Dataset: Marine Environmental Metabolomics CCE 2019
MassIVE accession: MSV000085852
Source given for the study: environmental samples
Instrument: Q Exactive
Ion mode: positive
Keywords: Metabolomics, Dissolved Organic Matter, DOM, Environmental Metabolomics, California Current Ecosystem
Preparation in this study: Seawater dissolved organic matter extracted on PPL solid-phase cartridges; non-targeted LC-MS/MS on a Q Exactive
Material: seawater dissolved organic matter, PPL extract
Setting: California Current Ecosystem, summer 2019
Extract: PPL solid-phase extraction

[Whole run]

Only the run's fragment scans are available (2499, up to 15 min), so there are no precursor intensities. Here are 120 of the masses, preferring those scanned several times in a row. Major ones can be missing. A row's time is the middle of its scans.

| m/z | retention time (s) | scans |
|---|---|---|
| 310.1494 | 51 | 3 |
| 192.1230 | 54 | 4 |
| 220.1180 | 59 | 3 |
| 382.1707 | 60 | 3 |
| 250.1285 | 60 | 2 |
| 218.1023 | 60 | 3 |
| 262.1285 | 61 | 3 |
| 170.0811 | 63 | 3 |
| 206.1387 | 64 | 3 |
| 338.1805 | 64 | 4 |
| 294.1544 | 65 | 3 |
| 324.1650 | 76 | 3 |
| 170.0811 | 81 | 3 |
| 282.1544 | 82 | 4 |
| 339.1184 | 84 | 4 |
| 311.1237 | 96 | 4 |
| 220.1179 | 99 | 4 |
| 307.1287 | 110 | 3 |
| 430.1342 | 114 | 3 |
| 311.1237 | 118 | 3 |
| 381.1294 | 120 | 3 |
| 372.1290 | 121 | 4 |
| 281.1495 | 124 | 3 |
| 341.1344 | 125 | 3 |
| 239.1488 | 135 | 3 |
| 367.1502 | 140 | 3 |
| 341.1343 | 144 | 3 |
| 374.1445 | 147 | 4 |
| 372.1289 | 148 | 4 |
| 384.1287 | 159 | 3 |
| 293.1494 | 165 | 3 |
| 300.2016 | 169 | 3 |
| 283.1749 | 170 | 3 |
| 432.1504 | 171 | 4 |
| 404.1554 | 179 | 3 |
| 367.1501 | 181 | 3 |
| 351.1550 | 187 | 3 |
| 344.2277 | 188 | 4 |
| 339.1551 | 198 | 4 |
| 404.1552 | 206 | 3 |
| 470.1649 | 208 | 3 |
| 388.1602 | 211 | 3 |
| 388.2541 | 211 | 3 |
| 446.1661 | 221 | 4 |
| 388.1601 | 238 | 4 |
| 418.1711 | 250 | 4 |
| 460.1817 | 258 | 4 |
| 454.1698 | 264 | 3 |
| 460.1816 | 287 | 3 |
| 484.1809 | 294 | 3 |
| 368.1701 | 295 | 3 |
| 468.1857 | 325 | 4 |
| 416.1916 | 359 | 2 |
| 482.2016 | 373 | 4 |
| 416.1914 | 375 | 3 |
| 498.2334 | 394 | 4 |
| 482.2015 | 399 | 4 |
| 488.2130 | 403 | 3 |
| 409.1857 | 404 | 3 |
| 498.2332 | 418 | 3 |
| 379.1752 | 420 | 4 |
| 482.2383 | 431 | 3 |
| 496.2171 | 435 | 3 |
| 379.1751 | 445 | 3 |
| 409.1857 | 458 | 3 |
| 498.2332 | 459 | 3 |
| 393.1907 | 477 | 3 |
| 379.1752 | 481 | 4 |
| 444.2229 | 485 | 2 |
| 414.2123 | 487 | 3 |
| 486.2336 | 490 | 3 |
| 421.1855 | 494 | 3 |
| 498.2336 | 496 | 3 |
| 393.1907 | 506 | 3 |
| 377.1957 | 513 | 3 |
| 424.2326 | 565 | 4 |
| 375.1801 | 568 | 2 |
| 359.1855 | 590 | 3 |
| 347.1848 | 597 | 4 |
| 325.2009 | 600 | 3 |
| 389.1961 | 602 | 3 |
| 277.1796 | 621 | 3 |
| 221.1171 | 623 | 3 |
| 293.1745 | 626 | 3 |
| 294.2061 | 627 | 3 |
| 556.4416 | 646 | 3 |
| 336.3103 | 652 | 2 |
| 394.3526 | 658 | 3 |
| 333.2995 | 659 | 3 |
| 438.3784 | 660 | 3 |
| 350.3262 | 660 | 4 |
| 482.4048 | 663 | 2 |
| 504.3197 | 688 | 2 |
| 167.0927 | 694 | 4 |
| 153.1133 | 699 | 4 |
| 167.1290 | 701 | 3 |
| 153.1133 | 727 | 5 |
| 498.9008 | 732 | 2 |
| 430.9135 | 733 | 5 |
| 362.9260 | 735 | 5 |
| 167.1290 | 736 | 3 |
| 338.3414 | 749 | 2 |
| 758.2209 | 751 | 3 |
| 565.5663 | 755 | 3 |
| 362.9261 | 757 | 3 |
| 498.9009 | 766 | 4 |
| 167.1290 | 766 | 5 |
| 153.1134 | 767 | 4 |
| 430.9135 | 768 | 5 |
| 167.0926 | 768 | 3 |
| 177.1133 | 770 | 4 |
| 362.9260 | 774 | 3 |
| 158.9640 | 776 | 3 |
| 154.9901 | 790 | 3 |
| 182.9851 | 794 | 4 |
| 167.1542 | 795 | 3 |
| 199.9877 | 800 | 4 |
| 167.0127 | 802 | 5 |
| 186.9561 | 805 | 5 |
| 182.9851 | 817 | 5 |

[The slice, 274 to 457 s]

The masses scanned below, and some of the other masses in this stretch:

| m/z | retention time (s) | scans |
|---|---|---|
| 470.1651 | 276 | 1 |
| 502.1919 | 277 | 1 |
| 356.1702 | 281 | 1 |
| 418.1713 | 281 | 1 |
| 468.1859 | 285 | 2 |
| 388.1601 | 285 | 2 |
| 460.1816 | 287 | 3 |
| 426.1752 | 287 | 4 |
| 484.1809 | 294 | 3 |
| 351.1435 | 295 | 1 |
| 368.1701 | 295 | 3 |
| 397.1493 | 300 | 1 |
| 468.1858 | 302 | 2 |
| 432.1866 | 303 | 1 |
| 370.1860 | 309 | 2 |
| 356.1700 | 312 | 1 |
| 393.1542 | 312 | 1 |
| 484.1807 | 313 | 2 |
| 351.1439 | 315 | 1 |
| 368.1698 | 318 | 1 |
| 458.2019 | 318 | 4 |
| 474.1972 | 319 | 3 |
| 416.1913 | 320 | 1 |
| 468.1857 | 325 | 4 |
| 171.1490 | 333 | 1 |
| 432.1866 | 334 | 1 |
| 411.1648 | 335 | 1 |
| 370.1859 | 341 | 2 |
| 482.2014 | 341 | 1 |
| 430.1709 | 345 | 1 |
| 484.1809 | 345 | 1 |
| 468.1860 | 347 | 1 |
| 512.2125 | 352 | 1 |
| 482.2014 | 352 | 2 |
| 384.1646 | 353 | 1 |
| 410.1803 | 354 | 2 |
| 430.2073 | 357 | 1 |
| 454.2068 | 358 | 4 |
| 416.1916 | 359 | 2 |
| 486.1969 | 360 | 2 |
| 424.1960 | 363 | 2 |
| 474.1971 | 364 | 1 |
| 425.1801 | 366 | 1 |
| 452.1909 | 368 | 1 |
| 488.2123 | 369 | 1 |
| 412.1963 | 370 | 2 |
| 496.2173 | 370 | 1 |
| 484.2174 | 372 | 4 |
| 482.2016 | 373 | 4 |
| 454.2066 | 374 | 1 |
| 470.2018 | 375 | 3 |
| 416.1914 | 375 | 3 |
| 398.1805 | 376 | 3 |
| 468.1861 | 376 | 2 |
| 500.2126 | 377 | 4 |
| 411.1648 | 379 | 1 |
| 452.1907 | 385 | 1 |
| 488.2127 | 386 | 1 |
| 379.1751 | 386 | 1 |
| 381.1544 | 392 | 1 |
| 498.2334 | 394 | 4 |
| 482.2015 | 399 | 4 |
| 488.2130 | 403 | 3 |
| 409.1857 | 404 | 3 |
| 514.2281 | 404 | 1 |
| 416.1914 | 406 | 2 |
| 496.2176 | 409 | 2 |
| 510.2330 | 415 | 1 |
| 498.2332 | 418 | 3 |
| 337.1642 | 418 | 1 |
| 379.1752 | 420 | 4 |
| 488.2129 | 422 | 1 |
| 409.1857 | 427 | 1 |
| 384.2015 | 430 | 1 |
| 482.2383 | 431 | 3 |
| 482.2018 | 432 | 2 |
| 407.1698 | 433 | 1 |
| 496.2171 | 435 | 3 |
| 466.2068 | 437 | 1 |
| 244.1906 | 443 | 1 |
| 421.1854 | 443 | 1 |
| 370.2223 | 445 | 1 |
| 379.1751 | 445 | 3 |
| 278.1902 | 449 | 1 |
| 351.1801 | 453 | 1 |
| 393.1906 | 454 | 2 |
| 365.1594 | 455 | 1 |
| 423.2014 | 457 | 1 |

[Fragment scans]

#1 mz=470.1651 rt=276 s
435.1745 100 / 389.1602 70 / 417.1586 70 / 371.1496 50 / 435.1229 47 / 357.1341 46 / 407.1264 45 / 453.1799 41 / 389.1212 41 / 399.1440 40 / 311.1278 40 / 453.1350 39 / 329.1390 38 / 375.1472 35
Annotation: Ion formula probably C21H28NO11+. This ion alone may not settle the call.

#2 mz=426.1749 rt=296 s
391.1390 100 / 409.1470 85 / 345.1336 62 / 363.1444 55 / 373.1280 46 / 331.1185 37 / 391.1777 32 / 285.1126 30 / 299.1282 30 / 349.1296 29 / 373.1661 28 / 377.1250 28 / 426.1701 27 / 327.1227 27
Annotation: Peaks explained: 391.1390 C20H23O8+, 363.1444 C19H23O7+, 345.1336 C19H21O6+, 331.1185 C18H19O6+. Likely formula C20H24O9 ([M+NH4]+, ion C20H28NO9+).

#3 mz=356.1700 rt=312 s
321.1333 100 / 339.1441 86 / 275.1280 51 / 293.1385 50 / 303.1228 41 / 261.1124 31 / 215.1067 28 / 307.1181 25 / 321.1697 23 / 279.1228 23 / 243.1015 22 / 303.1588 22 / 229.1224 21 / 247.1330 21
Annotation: Mass differences fit NH3 to 339.1441, H2O + NH3 to 321.1333. Assigned ions: 339.1441 C17H23O7+, 275.1280 C16H19O4+. Likely formula C17H22O7 ([M+NH4]+, ion C17H26NO7+).

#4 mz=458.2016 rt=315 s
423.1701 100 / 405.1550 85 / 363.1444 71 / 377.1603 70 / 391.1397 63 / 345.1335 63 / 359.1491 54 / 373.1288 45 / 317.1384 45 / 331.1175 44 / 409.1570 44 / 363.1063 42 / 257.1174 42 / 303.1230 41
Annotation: Assigned ions: 405.1550 C21H25O8+, 391.1397 C20H23O8+, 377.1603 C20H25O7+, 363.1444 C19H23O7+, 359.1491 C20H23O6+, 345.1335 C19H21O6+. Likely formula C21H28O10 ([M+NH4]+, ion C21H32NO10+).

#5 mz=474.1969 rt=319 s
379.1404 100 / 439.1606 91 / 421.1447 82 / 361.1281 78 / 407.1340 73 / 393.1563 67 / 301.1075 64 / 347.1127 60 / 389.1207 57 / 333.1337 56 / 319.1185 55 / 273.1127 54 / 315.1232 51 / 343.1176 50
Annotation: Likely formula C21H28O11 ([M+NH4]+, ion C21H32NO11+).

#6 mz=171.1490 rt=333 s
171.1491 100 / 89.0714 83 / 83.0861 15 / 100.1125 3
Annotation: Assigned ions: 89.0714 C3H9N2O+, 83.0861 C6H11+. Likely formula C9H18N2O ([M+H]+, ion C9H19N2O+).
Possible structures for C9H18N2O [M+H]+ (probability):
  2-amino-N-cyclohexylpropanamide, CC(N)C(=O)NC1CCCCC1, p=0.08
  2-(methylamino)-N-(1-methylcyclopentyl)acetamide, CNCC(=O)NC1(C)CCCC1, p=0.04
  1-Cyclohexyl-3-ethylurea, CCNC(=O)NC1CCCCC1, p=0.04
  none of these, p=0.84

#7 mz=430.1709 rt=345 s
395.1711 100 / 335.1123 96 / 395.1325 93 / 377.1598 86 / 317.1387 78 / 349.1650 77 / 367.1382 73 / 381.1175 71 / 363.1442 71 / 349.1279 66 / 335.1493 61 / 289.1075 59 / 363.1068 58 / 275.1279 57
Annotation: Assigned ions: 335.1493 C18H23O6+, 317.1387 C18H21O5+, 289.1075 C16H17O5+, 275.1279 C16H19O4+. Likely formula C19H24O10 ([M+NH4]+, ion C19H28NO10+).

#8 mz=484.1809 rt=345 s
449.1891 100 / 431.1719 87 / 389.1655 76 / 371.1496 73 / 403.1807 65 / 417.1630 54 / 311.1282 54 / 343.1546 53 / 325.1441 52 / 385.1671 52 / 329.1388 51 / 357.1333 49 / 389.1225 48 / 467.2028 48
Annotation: Fragment formulas: 371.1496 C21H23O6+, 343.1546 C20H23O5+, 311.1282 C19H19O4+. Ion formula probably C22H30NO11+.

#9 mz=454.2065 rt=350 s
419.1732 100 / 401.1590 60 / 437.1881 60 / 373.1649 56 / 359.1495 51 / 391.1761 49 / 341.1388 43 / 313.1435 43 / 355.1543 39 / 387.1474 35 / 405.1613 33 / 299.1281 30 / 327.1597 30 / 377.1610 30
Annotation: Fragment formulas: 391.1761 C21H27O7+, 373.1649 C21H25O6+, 359.1495 C20H23O6+. Likely formula C22H28O9 ([M+NH4]+, ion C22H32NO9+).

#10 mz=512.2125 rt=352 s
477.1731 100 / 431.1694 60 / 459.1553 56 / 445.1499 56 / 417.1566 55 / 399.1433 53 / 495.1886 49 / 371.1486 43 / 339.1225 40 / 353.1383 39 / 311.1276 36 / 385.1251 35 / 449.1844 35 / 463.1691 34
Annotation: Mass differences fit NH3 to 495.1886. Composition C24H34NO11+; not identified further. A better scan would help confirm this.

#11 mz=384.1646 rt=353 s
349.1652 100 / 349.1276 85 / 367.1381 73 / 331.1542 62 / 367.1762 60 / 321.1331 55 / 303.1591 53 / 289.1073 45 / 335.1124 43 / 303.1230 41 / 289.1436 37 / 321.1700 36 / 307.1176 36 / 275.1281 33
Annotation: Assigned product ions: 303.1230 C17H19O5+, 289.1073 C16H17O5+. Likely formula C18H22O8 ([M+NH4]+, ion C18H26NO8+).

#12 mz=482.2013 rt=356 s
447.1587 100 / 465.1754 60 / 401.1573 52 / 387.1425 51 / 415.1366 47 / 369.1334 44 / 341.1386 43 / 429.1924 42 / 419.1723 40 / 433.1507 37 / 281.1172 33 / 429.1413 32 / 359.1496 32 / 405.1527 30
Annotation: Fragment formulas: 433.1507 C22H25O9+, 419.1723 C22H27O8+, 359.1496 C20H23O6+, 341.1386 C20H21O5+. Likely formula C23H28O10 ([M+NH4]+, ion C23H32NO10+).

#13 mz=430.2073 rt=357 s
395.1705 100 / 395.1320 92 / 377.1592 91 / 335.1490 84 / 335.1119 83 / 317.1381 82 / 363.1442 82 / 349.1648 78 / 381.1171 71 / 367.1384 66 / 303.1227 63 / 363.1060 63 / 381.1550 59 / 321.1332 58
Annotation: Assigned product ions: 395.1705 C20H27O8+, 381.1550 C19H25O8+, 363.1442 C19H23O7+, 349.1648 C19H25O6+. Likely formula C20H28O9 ([M+NH4]+, ion C20H32NO9+).

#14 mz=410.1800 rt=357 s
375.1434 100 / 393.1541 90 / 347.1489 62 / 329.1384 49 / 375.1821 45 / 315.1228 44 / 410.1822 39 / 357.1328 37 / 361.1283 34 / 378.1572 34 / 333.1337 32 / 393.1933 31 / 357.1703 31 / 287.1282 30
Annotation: Mass differences fit NH3 to 393.1541, H2O + NH3 to 375.1434. Fragment formulas: 333.1337 C18H21O6+, 315.1228 C18H19O5+, 287.1282 C17H19O4+. Composition C20H28NO8+; not identified further.

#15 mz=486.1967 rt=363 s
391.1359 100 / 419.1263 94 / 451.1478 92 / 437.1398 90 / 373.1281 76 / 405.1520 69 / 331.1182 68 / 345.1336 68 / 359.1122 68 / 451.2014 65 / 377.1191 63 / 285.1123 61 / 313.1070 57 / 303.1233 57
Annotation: Peaks explained: 345.1336 C19H21O6+, 303.1233 C17H19O5+. Composition C22H32NO11+; not identified further.

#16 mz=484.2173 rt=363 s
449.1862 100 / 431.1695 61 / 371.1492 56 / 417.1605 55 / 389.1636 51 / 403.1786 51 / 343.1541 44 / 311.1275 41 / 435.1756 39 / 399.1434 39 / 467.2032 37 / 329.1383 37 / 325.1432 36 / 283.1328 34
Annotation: Composition C23H34NO10+; not identified further.

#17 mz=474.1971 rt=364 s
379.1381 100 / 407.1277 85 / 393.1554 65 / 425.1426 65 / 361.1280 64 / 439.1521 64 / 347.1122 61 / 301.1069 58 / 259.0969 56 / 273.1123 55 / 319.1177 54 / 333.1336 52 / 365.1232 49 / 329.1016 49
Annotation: Assigned product ions: 393.1554 C20H25O8+, 333.1336 C18H21O6+, 259.0969 C15H15O4+. Likely formula C21H28O11 ([M+NH4]+, ion C21H32NO11+).

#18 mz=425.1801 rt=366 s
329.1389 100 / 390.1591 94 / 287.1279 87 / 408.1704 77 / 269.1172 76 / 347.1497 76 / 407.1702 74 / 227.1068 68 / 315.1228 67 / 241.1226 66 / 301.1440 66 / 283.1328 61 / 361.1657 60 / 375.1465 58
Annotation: Likely formula C21H28O9 ([M+H]+, ion C21H29O9+).

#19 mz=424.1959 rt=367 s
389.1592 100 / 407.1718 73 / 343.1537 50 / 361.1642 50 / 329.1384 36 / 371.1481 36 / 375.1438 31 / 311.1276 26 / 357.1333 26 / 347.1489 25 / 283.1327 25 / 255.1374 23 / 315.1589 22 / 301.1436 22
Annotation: Mass differences fit NH3 to 407.1718, H2O + NH3 to 389.1592. Likely formula C21H26O8 ([M+NH4]+, ion C21H30NO8+).

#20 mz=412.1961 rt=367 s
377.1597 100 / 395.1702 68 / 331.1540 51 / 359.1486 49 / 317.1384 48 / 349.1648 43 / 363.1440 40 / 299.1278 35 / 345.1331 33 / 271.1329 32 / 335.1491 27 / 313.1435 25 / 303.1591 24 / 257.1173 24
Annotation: Mass differences fit NH3 to 395.1702, H2O + NH3 to 377.1597. Fragment formulas: 377.1597 C20H25O7+, 363.1440 C19H23O7+, 349.1648 C19H25O6+, 335.1491 C18H23O6+, 299.1278 C18H19O4+, 271.1329 C17H19O3+. Likely formula C20H26O8 ([M+NH4]+, ion C20H30NO8+).

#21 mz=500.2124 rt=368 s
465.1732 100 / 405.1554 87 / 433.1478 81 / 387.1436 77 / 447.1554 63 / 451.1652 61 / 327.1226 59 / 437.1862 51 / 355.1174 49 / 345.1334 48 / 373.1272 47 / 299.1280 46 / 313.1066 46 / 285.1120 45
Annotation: Likely formula C23H30O11 ([M+NH4]+, ion C23H34NO11+).

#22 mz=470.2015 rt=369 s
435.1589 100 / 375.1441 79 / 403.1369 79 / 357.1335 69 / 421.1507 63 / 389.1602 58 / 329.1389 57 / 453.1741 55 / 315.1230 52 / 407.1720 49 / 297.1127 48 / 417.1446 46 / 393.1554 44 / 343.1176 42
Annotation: Fragments: 421.1507 C21H25O9+, 407.1720 C21H27O8+, 389.1602 C21H25O7+, 375.1441 C20H23O7+, 357.1335 C20H21O6+, 329.1389 C19H21O5+. Likely formula C22H28O10 ([M+NH4]+, ion C22H32NO10+).

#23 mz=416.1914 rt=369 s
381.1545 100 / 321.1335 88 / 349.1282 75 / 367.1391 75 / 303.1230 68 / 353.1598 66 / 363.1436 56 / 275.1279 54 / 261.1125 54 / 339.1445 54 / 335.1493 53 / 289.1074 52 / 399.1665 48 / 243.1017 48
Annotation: Mass differences fit NH3 to 399.1665. Assigned product ions: 367.1391 C18H23O8+, 353.1598 C18H25O7+, 339.1445 C17H23O7+, 321.1335 C17H21O6+, 303.1230 C17H19O5+, 275.1279 C16H19O4+. Likely formula C19H26O9 ([M+NH4]+, ion C19H30NO9+).

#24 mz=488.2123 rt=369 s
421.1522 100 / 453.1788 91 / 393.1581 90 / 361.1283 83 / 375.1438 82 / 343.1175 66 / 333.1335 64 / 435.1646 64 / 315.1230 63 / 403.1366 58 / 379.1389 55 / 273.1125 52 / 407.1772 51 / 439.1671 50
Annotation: Likely formula C22H30O11 ([M+NH4]+, ion C22H34NO11+).

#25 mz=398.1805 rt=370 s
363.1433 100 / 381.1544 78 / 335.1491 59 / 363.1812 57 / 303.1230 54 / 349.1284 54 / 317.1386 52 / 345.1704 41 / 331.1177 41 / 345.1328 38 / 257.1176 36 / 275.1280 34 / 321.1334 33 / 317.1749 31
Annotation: Mass differences fit NH3 to 381.1544. Fragments: 349.1284 C18H21O7+, 335.1491 C18H23O6+, 317.1386 C18H21O5+, 303.1230 C17H19O5+, 275.1280 C16H19O4+, 257.1176 C16H17O3+. Composition C19H28NO8+; not identified further.

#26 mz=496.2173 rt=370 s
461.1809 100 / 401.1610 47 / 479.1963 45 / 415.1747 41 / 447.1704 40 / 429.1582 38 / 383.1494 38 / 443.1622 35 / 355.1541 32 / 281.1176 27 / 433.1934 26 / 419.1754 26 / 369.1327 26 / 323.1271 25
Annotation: Mass differences fit H2O + NH3 to 461.1809. Assigned product ions: 461.1809 C24H29O9+, 401.1610 C22H25O7+, 383.1494 C22H23O6+. Likely formula C24H30O10 ([M+NH4]+, ion C24H34NO10+).

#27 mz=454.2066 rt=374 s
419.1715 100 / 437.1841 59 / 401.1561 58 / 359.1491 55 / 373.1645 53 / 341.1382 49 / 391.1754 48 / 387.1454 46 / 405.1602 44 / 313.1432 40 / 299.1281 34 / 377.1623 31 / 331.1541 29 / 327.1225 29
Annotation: Mass differences fit H2O + NH3 to 419.1715. Fragment formulas: 419.1715 C22H27O8+, 391.1754 C21H27O7+, 359.1491 C20H23O6+. Likely formula C22H28O9 ([M+NH4]+, ion C22H32NO9+).

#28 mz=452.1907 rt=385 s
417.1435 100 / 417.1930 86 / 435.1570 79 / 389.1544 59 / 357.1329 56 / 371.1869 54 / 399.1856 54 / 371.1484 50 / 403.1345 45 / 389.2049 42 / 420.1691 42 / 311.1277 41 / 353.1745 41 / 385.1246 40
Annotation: Likely formula C22H26O9 ([M+NH4]+, ion C22H30NO9+).

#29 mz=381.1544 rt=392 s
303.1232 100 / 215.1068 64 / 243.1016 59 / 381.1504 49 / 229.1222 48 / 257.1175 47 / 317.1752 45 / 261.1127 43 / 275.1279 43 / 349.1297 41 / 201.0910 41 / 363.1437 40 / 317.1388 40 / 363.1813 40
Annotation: Mass differences fit CH4O to 349.1297, CH2O2 + H2O to 317.1388, C6H12O6 to 201.0910. Fragments: 303.1232 C17H19O5+, 215.1068 C14H15O2+. Likely formula C19H24O8 ([M+H]+, ion C19H25O8+).

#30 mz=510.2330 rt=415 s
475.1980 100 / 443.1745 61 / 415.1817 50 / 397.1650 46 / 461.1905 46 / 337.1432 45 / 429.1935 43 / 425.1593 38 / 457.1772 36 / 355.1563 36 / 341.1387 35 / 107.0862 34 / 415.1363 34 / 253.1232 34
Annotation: Mass differences fit H2O + NH3 to 475.1980. Fragment formulas: 475.1980 C25H31O9+, 429.1935 C24H29O7+, 397.1650 C23H25O6+, 253.1232 C17H17O2+, 107.0862 C8H11+. Likely formula C25H32O10 ([M+NH4]+, ion C25H36NO10+).

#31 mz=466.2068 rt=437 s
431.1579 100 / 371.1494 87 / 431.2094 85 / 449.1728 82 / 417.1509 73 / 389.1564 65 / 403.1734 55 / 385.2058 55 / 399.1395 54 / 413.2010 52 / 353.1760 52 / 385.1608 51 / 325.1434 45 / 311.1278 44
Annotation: Likely formula C23H28O9 ([M+NH4]+, ion C23H32NO9+).

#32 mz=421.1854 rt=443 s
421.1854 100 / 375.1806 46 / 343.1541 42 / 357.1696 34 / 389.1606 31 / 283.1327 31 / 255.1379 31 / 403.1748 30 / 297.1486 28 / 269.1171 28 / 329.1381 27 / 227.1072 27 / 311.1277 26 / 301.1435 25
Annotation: Peaks explained: 389.1606 C21H25O7+, 375.1806 C21H27O6+. Likely formula C22H28O8 ([M+H]+, ion C22H29O8+).

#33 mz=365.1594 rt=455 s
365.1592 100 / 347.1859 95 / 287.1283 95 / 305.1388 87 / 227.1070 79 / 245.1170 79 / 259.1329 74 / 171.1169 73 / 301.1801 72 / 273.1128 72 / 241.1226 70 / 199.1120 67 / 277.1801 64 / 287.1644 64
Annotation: Mass differences fit C2H4O2 to 305.1388. Likely formula C19H24O7 ([M+H]+, ion C19H25O7+).

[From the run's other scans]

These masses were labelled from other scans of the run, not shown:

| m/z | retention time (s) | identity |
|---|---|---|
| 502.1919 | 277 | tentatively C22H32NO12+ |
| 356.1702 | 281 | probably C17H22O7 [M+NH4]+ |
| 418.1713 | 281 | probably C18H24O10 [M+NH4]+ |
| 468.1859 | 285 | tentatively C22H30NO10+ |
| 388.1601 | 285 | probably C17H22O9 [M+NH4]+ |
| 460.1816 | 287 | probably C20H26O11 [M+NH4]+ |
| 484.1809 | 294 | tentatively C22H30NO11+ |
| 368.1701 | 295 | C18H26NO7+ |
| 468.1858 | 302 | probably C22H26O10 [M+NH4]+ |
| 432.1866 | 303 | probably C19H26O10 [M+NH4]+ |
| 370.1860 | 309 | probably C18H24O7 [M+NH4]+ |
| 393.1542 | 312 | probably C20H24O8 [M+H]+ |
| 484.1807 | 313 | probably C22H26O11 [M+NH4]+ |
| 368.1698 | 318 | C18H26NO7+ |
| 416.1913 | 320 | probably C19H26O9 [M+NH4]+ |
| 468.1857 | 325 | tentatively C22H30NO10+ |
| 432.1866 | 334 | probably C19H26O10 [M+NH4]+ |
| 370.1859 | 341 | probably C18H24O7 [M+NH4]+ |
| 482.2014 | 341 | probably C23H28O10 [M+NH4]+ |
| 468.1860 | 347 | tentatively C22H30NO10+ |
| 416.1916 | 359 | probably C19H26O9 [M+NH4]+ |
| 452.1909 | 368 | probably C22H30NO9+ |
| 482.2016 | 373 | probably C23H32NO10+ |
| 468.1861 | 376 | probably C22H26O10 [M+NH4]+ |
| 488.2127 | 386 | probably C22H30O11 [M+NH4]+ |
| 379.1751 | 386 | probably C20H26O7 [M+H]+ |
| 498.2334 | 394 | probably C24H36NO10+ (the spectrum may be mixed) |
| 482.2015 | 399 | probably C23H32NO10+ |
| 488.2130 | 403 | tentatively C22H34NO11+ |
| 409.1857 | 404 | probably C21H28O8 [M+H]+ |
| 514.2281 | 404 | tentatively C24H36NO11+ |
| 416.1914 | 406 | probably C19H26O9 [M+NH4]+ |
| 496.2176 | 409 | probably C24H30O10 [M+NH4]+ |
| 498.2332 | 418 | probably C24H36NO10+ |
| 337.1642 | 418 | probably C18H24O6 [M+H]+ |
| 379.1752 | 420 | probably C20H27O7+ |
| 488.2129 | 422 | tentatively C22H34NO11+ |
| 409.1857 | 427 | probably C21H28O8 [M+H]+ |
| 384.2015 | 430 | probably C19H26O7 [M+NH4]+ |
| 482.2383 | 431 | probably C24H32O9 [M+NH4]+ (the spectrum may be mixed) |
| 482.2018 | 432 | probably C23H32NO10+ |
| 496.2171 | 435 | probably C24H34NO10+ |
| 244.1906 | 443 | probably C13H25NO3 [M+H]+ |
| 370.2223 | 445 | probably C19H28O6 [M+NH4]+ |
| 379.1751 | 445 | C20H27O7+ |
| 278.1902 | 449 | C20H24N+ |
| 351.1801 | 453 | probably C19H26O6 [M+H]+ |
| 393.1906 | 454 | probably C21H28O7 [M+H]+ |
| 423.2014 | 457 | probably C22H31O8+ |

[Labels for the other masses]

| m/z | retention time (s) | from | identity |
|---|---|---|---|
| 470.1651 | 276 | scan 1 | tentatively C21H28NO11+ |
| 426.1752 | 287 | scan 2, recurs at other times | probably C20H24O9 [M+NH4]+ (perhaps background, or a peak's tail) |
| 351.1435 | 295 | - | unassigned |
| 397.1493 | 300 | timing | probably [M+H-H2O]+ of the molecule that gives 432.1866 (C19H26O10) |
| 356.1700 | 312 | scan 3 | probably C17H22O7 [M+NH4]+ |
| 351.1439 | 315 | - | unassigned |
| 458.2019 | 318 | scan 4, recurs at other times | probably C21H28O10 [M+NH4]+ (perhaps background, or a peak's tail) |
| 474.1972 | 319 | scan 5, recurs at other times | probably C21H28O11 [M+NH4]+ (perhaps background, or a peak's tail) |
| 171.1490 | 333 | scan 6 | probably C9H18N2O [M+H]+ |
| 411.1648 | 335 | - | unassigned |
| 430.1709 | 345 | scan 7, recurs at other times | probably C19H24O10 [M+NH4]+ (perhaps background, or a peak's tail) |
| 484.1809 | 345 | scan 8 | tentatively C22H30NO11+ |
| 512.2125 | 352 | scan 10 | probably C24H34NO11+ |
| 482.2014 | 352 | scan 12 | probably C23H28O10 [M+NH4]+ |
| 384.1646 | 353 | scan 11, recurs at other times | probably C18H22O8 [M+NH4]+ (perhaps background, or a peak's tail) |
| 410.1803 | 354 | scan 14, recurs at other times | probably C20H28NO8+ (perhaps background, or a peak's tail) |
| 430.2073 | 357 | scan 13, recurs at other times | probably C20H28O9 [M+NH4]+ (perhaps background, or a peak's tail) |
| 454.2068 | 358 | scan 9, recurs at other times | probably C22H28O9 [M+NH4]+ (perhaps background, or a peak's tail) |
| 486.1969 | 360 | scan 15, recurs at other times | probably C22H32NO11+ (perhaps background, or a peak's tail) |
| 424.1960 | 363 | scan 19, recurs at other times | probably C21H26O8 [M+NH4]+ (perhaps background, or a peak's tail) |
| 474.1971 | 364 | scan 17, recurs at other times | probably C21H28O11 [M+NH4]+ (perhaps background, or a peak's tail) |
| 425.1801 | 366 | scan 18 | probably C21H28O9 [M+H]+ |
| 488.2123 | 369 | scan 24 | probably C22H30O11 [M+NH4]+ |
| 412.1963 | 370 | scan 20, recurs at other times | probably C20H26O8 [M+NH4]+ (perhaps background, or a peak's tail) |
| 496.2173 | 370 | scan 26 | probably C24H30O10 [M+NH4]+ |
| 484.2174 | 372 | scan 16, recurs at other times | probably C23H34NO10+ (perhaps background, or a peak's tail) |
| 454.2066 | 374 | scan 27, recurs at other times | probably C22H28O9 [M+NH4]+ (perhaps background, or a peak's tail) |
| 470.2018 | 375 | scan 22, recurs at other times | probably C22H28O10 [M+NH4]+ (perhaps background, or a peak's tail) |
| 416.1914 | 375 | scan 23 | probably C19H26O9 [M+NH4]+ |
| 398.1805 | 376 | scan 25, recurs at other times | C19H28NO8+ (perhaps background, or a peak's tail) |
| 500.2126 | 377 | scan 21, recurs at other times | probably C23H30O11 [M+NH4]+ (perhaps background, or a peak's tail) |
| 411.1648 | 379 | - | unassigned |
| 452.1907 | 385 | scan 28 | probably C22H26O9 [M+NH4]+ |
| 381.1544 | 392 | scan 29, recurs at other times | probably C19H24O8 [M+H]+ (perhaps background, or a peak's tail) |
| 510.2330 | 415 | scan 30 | probably C25H32O10 [M+NH4]+ |
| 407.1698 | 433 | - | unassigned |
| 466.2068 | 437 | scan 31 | probably C23H28O9 [M+NH4]+ |
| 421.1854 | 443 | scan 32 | probably C22H28O8 [M+H]+ |
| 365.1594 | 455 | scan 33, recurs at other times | probably C19H24O7 [M+H]+ (perhaps background, or a peak's tail) |

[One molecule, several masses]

- At 303 s, 2 masses probably come from one molecule, C19H26O10: 432.1866 [M+NH4]+ and 397.1493 [M+H-H2O]+.